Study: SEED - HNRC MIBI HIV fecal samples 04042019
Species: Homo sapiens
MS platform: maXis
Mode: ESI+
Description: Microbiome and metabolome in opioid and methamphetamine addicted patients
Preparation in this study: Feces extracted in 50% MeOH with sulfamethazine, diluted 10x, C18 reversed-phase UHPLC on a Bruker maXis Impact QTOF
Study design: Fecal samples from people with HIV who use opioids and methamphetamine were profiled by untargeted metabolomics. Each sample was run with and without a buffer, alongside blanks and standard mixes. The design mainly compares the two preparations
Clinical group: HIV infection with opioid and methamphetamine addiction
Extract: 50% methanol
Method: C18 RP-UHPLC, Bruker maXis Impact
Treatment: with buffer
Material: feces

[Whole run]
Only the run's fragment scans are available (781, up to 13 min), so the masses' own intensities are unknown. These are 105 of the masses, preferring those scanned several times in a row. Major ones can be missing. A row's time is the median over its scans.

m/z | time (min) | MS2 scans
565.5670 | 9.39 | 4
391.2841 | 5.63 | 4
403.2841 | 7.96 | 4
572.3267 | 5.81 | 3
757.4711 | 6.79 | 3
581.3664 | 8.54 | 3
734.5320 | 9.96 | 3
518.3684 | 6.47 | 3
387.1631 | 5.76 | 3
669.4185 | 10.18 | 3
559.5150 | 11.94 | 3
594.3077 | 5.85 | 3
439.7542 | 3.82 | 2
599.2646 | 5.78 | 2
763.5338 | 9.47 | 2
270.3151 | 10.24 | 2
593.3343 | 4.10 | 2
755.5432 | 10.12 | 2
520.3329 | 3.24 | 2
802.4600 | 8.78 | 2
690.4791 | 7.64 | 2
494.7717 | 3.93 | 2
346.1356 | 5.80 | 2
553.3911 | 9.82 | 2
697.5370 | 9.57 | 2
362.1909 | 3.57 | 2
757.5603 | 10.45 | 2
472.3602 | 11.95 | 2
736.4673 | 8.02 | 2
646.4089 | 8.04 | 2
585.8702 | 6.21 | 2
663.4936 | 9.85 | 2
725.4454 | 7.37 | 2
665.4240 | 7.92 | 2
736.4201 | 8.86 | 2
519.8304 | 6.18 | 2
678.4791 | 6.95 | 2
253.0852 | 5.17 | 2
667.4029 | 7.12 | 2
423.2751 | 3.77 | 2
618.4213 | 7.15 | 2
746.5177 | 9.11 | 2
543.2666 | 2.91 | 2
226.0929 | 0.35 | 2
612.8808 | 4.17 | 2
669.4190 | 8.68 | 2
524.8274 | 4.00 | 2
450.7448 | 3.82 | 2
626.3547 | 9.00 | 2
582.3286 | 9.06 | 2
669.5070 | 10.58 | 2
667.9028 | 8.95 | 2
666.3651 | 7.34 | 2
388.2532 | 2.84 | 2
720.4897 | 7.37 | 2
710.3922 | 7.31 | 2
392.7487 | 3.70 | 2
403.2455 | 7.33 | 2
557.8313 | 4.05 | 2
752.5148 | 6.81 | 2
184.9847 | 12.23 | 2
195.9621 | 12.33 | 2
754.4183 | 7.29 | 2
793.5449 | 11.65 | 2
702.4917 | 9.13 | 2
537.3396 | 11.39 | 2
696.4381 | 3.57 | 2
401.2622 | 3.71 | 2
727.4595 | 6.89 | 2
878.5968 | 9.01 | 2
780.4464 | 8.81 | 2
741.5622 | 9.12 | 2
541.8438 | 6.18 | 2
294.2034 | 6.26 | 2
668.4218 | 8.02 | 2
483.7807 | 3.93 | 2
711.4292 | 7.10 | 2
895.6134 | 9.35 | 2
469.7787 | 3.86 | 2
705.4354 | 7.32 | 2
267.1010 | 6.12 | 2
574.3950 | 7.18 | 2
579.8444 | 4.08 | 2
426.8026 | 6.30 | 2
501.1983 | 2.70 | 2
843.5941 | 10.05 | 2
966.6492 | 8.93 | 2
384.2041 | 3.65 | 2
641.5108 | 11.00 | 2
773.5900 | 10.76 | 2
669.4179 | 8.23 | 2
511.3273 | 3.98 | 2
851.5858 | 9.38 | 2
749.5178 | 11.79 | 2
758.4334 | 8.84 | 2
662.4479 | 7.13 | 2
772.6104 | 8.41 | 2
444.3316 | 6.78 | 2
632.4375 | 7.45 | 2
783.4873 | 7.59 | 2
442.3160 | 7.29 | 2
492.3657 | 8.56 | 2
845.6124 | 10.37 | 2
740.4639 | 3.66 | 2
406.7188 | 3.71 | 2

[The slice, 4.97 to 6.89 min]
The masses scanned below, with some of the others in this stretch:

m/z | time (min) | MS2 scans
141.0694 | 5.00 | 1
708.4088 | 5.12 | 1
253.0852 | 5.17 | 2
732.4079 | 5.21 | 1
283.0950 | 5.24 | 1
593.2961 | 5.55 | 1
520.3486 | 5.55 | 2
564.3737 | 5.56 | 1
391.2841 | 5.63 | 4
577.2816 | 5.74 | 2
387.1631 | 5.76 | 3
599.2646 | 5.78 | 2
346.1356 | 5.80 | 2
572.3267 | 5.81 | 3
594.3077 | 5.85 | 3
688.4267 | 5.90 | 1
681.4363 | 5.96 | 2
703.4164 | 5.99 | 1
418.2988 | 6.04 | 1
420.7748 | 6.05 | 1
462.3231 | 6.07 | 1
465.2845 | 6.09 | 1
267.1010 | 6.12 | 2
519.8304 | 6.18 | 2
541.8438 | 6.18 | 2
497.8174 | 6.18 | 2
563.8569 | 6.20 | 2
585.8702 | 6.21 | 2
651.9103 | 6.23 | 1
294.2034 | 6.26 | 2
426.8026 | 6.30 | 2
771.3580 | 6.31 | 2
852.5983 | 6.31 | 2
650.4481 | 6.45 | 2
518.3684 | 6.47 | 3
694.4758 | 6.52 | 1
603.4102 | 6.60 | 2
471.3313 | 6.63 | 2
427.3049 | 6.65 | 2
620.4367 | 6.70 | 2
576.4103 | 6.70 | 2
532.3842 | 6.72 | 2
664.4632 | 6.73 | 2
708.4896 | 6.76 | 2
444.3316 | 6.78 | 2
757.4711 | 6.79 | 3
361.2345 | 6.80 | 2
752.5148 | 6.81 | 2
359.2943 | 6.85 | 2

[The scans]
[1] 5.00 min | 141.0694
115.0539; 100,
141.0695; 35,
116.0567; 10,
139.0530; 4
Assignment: The ion is C11H9+. (p = 1.00).
Fragment ions:
115.0539: C9H7+ (loss of C2H2)
141.0695: precursor

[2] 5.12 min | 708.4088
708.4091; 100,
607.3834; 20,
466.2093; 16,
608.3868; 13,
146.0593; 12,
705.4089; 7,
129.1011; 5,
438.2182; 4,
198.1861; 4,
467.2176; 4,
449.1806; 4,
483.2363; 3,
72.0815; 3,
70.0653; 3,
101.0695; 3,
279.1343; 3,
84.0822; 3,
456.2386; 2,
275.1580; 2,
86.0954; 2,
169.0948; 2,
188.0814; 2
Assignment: By mass alone: 86.0954 C5H12N+, 70.0653 C4H8N+. No formula scored well. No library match.

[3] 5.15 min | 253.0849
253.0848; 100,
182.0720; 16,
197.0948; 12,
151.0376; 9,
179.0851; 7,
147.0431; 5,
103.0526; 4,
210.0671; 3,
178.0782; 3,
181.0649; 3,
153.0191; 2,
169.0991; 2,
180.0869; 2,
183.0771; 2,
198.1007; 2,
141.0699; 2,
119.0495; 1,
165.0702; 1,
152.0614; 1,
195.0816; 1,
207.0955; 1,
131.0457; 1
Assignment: Likely formula C16H12O3 ([M+H]+, ion C16H13O3+). (p = 0.79).
Fragment ions:
119.0495: C8H7O+
141.0699: C11H9+
147.0431: C9H7O2+
151.0376: C8H7O3+
165.0702: C13H9+ (loss of C3H4O3)
179.0851: C14H11+ (loss of C2H2O3)
181.0649: C13H9O+ (loss of C3H4O2)
182.0720: C13H10O+•
197.0948: C14H13O+ (loss of C2O2)
210.0671: C14H10O2+•
253.0848: precursor

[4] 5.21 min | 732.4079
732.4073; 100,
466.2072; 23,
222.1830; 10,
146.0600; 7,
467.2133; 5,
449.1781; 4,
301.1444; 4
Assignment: Formula candidates: C41H59NNaO9+, score 0.12. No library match.

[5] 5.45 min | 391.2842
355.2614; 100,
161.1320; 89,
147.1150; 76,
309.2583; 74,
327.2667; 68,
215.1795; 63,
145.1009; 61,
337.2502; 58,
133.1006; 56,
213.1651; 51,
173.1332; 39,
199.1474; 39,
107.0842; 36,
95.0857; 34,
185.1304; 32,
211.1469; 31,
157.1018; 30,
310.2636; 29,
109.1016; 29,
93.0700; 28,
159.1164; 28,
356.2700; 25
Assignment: [M+H]+, C24H38O4, CC(CCC(=O)O)C1CCC2C3CCC4CC(O)CCC4(C)C3CC(=O)C12C, 12-Ketolithocholic acid [level 2].
Fragment ions:
95.0857: C7H11+
107.0842: C8H11+
109.1016: C8H13+
133.1006: C10H13+
145.1009: C11H13+
159.1164: C12H15+
161.1320: C12H17+
199.1474: C15H19+
211.1469: C16H19+
215.1795: C16H23+
327.2667: C23H35O+ (loss of CH2O2 + H2O)
337.2502: C24H33O+ (loss of 3 H2O)
355.2614: C24H35O2+ (loss of 2 H2O)
356.2700: C24H36O2+•

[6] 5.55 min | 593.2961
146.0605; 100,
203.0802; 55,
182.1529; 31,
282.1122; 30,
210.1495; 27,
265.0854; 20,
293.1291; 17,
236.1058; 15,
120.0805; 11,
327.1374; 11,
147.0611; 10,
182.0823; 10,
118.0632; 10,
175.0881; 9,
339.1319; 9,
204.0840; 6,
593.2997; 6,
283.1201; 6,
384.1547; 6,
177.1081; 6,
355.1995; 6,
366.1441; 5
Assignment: Best ion formula, uncertain: C32H41N4O7+. (p = 0.87).
Fragment ions:
120.0805: C8H10N+
146.0605: C9H8NO+
182.1529: C11H20NO+
203.0802: C11H11N2O2+
236.1058: C16H14NO+
265.0854: C17H13O3+
282.1122: C17H16NO3+
327.1374: C23H19O2+
339.1319: C19H19N2O4+
355.1995: C21H27N2O3+
366.1441: C20H20N3O4+
384.1547: C20H22N3O5+
593.2997: precursor

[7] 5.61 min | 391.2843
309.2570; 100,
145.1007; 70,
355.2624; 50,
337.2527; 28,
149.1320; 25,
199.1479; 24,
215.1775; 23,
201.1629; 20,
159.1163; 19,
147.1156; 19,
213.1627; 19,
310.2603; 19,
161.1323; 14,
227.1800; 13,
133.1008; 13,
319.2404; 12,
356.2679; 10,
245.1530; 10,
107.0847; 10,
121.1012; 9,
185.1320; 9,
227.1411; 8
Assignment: C24H38O4, seen as [M+H]+. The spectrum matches 12-Ketolithocholic acid, CC(CCC(=O)O)C1CCC2C3CCC4CC(O)CCC4(C)C3CC(=O)C12C (MSI level 2).
Fragment ions:
107.0847: C8H11+
121.1012: C9H13+
133.1008: C10H13+
145.1007: C11H13+
147.1156: C11H15+
149.1320: C11H17+
159.1163: C12H15+
161.1323: C12H17+
185.1320: C14H17+
199.1479: C15H19+
201.1629: C15H21+
213.1627: C16H21+
245.1530: C16H21O2+
309.2570: C23H33+
319.2404: C24H31+
337.2527: C24H33O+ (loss of 3 H2O)
355.2624: C24H35O2+ (loss of 2 H2O)

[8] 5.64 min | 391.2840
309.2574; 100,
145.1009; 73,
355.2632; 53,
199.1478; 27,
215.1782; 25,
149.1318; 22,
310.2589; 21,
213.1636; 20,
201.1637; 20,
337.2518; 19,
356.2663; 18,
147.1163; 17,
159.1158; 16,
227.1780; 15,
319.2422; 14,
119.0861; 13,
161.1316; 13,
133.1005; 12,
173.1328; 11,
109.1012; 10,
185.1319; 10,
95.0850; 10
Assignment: 12-Ketolithocholic acid, C24H38O4, [M+H]+, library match (level 2). SMILES CC(CCC(=O)O)C1CCC2C3CCC4CC(O)CCC4(C)C3CC(=O)C12C.
Fragment ions:
95.0850: C7H11+
109.1012: C8H13+
119.0861: C9H11+
133.1005: C10H13+
145.1009: C11H13+
147.1163: C11H15+
149.1318: C11H17+
159.1158: C12H15+
161.1316: C12H17+
173.1328: C13H17+
185.1319: C14H17+
199.1478: C15H19+
201.1637: C15H21+
213.1636: C16H21+
215.1782: C16H23+
227.1780: C17H23+
309.2574: C23H33+
319.2422: C24H31+
337.2518: C24H33O+ (loss of 3 H2O)
355.2632: C24H35O2+ (loss of 2 H2O)

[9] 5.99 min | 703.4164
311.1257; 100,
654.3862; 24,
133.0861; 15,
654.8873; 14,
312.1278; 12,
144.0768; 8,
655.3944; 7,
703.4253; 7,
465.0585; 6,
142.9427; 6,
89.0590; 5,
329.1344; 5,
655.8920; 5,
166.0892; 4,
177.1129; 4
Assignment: By mass alone: 133.0861 C6H13O3+, 89.0590 C4H9O2+. No formula scored well. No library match.

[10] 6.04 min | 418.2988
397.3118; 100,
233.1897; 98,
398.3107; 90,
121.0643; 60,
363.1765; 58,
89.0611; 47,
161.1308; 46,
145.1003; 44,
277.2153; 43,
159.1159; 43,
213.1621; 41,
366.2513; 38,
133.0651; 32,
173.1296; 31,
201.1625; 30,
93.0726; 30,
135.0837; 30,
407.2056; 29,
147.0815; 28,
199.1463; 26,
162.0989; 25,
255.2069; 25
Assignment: By mass alone: 159.1159 C12H15+, 145.1003 C11H13+, 121.0643 C8H9O+. No formula scored well. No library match.

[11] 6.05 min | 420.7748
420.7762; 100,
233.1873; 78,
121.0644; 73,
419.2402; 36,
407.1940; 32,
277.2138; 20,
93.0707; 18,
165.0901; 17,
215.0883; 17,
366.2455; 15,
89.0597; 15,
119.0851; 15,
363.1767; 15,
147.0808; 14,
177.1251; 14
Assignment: By mass alone: 121.0644 C8H9O+, 119.0851 C9H11+, 89.0597 C4H9O2+. Possible markers: 89.0597 (polyethylene glycol unit). No formula scored well. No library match.

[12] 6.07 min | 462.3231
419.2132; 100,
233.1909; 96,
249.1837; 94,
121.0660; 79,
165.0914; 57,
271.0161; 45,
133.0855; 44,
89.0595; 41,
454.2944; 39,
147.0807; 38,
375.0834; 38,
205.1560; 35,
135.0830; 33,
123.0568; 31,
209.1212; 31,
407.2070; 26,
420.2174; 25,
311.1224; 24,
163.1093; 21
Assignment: By mass alone: 133.0855 C6H13O3+, 89.0595 C4H9O2+. Possible markers: 133.0855 (polyethylene glycol unit), 89.0595 (polyethylene glycol unit). No formula scored well. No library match.

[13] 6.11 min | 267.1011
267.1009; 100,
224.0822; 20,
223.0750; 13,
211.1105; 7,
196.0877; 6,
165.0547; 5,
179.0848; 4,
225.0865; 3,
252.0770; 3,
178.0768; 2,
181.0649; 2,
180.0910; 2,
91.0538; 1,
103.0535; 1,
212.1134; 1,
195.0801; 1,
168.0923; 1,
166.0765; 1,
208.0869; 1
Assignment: C17H14O3, [M+H]+: 5-Methyl-7-methoxyisoflavone or an isomer (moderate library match). COc1cc(C)c2c(=O)c(-c3ccccc3)coc2c1.
Fragment ions:
91.0538: C7H7+
103.0535: C8H7+
165.0547: C9H9O3+
179.0848: C14H11+ (loss of C3H4O3)
181.0649: C13H9O+ (loss of C4H6O2)
195.0801: C14H11O+ (loss of C3H4O2)
196.0877: C14H12O+•
211.1105: C15H15O+ (loss of C2O2)
223.0750: C15H11O2+ (loss of C2H4O)
224.0822: C15H12O2+•
252.0770: C16H12O3+•
267.1009: precursor

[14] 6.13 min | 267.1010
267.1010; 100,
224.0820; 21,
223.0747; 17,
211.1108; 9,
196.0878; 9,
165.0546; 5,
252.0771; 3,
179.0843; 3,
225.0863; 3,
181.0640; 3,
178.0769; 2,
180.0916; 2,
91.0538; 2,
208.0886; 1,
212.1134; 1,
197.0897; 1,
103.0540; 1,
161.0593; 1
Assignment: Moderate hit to 5-Methyl-7-methoxyisoflavone, COc1cc(C)c2c(=O)c(-c3ccccc3)coc2c1; C17H14O3 as [M+H]+. The formula is firmer than the structure.
Fragment ions:
91.0538: C7H7+
103.0540: C8H7+
165.0546: C9H9O3+
179.0843: C14H11+ (loss of C3H4O3)
181.0640: C13H9O+ (loss of C4H6O2)
196.0878: C14H12O+•
211.1108: C15H15O+ (loss of C2O2)
223.0747: C15H11O2+ (loss of C2H4O)
224.0820: C15H12O2+•
252.0771: C16H12O3+•
267.1010: precursor

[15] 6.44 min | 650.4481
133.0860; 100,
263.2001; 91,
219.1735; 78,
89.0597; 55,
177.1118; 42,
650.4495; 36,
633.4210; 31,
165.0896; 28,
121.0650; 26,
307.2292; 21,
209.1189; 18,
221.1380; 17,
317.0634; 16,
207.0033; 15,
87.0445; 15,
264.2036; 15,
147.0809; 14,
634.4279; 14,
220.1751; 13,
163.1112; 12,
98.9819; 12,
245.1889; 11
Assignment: The ion is C33H64NO11+. (p = 0.97).
Fragment ions:
87.0445: C4H7O2+
89.0597: C4H9O2+
121.0650: C8H9O+
133.0860: C6H13O3+
147.0809: C10H11O+
163.1112: C11H15O+
165.0896: C10H13O2+
177.1118: C8H17O4+
209.1189: C15H15N+•
219.1735: C15H23O+
221.1380: C10H21O5+
245.1889: C17H25O+
263.2001: C17H27O2+
307.2292: C22H29N+•
633.4210: C33H61O11+ (loss of NH3)
650.4495: precursor

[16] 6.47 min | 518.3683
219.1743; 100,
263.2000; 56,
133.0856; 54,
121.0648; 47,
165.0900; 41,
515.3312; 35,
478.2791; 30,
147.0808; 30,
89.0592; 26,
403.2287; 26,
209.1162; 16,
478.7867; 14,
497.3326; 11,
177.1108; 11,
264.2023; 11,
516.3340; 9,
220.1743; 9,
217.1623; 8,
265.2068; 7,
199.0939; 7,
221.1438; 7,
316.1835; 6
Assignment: Likely formula C27H48O8 ([M+NH4]+, ion C27H52NO8+). (p = 0.94). Likely class: Benzene and substituted derivatives.
Fragment ions:
121.0648: C8H9O+
147.0808: C10H11O+
165.0900: C10H13O2+
209.1162: C12H17O3+
219.1743: C15H23O+
263.2000: C17H27O2+

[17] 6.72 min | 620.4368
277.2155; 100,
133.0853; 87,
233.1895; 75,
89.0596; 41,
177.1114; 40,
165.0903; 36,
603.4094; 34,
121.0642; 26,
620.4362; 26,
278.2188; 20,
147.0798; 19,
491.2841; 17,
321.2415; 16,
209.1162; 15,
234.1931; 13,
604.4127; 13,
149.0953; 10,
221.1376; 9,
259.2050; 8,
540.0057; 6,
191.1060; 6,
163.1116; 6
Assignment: Level 3: related to the [M+NH4]+ ion of Nonoxynol-9, CCCCCCCCCc1ccc(OCCOCCOCCOCCOCCOCCOCCOCCOCCO)cc1, with -CH2 (-14.0157 Da). Formula C32H58O10, [M+NH4]+. The scaffold is a hypothesis.
Fragment ions:
89.0596: C4H9O2+
121.0642: C8H9O+
133.0853: C6H13O3+
147.0798: C10H11O+
149.0953: C10H13O+
163.1116: C11H15O+
165.0903: C10H13O2+
177.1114: C8H17O4+
191.1060: C12H15O2+
209.1162: C12H17O3+
221.1376: C10H21O5+
233.1895: C16H25O+
259.2050: C18H27O+
277.2155: C18H29O2+
321.2415: C20H33O3+
491.2841: C24H43O10+
603.4094: C32H59O10+ (loss of NH3)
620.4362: precursor

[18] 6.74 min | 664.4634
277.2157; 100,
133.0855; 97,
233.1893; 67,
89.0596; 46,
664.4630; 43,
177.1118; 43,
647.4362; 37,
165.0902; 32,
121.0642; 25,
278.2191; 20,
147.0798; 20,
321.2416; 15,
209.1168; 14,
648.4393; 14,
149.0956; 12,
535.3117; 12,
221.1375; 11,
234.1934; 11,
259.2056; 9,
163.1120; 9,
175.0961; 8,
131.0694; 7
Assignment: Likely formula C34H62O11 ([M+NH4]+, ion C34H66NO11+). (p = 0.95).
Possible structures for C34H62O11 [M+NH4]+ (probability):
Oxtoxynol-10, CC(C)(C)CC(C)(C)c1ccc(OCCOCCOCCOCCOCCOCCOCCOCCOCCOCCO)cc1 (0.47)
CCCCCCCCc1ccc(OCCOCCOCCOCCOCCOCCOCCOCCOCCOCCO)cc1 (0.09)
CCCCCC(C)(C)c1ccc(OCCOCCOCCOCCOCCOCCOCCOCCOCCOCCO)cc1 (0.03)
none of these (0.41)
Fragment ions:
89.0596: C4H9O2+
121.0642: C8H9O+
131.0694: C6H11O3+
133.0855: C6H13O3+
147.0798: C10H11O+
149.0956: C10H13O+
163.1120: C11H15O+
165.0902: C10H13O2+
175.0961: C8H15O4+
177.1118: C8H17O4+
209.1168: C12H17O3+
221.1375: C10H21O5+
233.1893: C16H25O+
259.2056: C18H27O+
277.2157: C18H29O2+
321.2416: C20H33O3+
535.3117: C26H47O11+
647.4362: C34H63O11+ (loss of NH3)
664.4630: precursor

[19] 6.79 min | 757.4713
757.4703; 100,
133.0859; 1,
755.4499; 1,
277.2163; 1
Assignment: Likely formula C38H70O13 ([M+Na]+, ion C38H70NaO13+). Another ion of the same compound would help confirm this. (p = 0.92).
Fragment ions:
133.0859: C6H13O3+
277.2163: C18H29O2+
757.4703: precursor

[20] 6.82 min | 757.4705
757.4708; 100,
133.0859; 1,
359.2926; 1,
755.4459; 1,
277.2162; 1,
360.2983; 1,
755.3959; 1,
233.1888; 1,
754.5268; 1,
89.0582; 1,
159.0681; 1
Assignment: Likely formula C38H70O13 ([M+Na]+, ion C38H70NaO13+). Another ion of the same compound would help confirm this. (p = 0.93).
Fragment ions:
133.0859: C6H13O3+
233.1888: C16H25O+
277.2162: C18H29O2+
757.4708: precursor

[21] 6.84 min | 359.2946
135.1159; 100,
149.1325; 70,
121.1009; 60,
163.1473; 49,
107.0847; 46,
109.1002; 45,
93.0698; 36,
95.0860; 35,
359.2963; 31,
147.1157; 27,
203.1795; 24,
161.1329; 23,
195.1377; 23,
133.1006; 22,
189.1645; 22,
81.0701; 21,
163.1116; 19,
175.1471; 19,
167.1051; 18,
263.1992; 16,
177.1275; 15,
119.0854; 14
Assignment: The ion is C24H39O2+. (p = 1.00).
Fragment ions:
81.0701: C6H9+
93.0698: C7H9+
95.0860: C7H11+
107.0847: C8H11+
109.1002: C8H13+
119.0854: C9H11+
121.1009: C9H13+
133.1006: C10H13+
135.1159: C10H15+
147.1157: C11H15+
149.1325: C11H17+
161.1329: C12H17+
163.1116: C11H15O+
163.1473: C12H19+
175.1471: C13H19+
177.1275: C12H17O+
195.1377: C12H19O2+
203.1795: C15H23+
263.1992: C17H27O2+ (loss of C7H12)
359.2963: precursor

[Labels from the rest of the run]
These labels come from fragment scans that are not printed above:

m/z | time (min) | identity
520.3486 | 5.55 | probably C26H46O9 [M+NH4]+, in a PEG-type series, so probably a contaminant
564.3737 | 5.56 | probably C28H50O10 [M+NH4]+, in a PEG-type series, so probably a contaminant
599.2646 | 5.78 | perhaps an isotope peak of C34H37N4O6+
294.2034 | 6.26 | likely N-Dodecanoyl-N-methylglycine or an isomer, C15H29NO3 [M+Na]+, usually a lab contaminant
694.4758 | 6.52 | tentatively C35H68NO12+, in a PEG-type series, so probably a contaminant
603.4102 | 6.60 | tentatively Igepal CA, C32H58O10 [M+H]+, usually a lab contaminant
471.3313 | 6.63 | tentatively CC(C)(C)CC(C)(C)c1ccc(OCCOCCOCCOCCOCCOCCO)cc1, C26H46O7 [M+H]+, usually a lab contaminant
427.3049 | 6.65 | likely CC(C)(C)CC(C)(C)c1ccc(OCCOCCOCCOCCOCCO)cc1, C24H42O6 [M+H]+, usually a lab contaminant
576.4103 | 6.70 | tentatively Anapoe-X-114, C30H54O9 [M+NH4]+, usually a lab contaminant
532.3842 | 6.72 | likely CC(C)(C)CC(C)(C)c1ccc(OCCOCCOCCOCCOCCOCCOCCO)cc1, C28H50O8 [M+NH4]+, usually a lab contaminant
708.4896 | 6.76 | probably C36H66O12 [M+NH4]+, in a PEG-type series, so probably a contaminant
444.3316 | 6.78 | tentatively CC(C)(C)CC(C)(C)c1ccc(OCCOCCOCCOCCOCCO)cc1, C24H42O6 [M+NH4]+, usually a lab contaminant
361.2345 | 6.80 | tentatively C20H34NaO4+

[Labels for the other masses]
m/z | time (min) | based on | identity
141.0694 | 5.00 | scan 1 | C11H9+
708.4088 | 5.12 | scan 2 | unassigned
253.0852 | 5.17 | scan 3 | probably C16H12O3 [M+H]+
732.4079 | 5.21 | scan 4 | unassigned
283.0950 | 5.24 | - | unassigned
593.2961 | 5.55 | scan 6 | tentatively C32H41N4O7+
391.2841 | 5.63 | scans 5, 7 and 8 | putatively 12-Ketolithocholic acid, C24H38O4 [M+H]+
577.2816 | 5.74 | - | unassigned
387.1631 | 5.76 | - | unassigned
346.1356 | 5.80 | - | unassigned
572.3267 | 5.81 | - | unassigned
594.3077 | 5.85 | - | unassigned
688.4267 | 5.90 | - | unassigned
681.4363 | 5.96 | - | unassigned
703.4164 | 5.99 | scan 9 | unassigned
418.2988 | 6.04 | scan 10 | unassigned
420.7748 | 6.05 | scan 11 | unassigned
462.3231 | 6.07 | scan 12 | unassigned
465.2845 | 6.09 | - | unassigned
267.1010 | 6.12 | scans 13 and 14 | tentatively 5-Methyl-7-methoxyisoflavone or an isomer, C17H14O3 [M+H]+
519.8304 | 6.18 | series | likely a PEG-type polymer or detergent, in a series with steps of C2H4O
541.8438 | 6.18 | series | likely a PEG-type polymer or detergent, in a series with steps of C2H4O
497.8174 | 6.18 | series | likely a PEG-type polymer or detergent, in a series with steps of C2H4O
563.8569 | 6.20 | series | likely a PEG-type polymer or detergent, in a series with steps of C2H4O
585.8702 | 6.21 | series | likely a PEG-type polymer or detergent, in a series with steps of C2H4O
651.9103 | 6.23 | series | likely a PEG-type polymer or detergent, in a series with steps of C2H4O
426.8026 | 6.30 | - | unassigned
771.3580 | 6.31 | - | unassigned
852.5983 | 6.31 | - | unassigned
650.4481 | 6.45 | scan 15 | C33H64NO11+, in a PEG-type series, so probably a contaminant
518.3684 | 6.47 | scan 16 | probably C27H48O8 [M+NH4]+, in a PEG-type series, so probably a contaminant
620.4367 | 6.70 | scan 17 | probably C32H58O10 [M+NH4]+, in a PEG-type series, so probably a contaminant
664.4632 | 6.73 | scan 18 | probably C34H62O11 [M+NH4]+, in a PEG-type series, so probably a contaminant
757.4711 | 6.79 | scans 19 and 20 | probably C38H70O13 [M+Na]+
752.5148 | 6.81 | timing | probably [M+NH4]+ of the molecule that gives 757.4711 (C38H70O13)
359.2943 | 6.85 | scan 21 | C24H39O2+

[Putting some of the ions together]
- At 6.79 min, 2 masses probably come from one molecule, C38H70O13: 757.4711 [M+Na]+ and 752.5148 [M+NH4]+.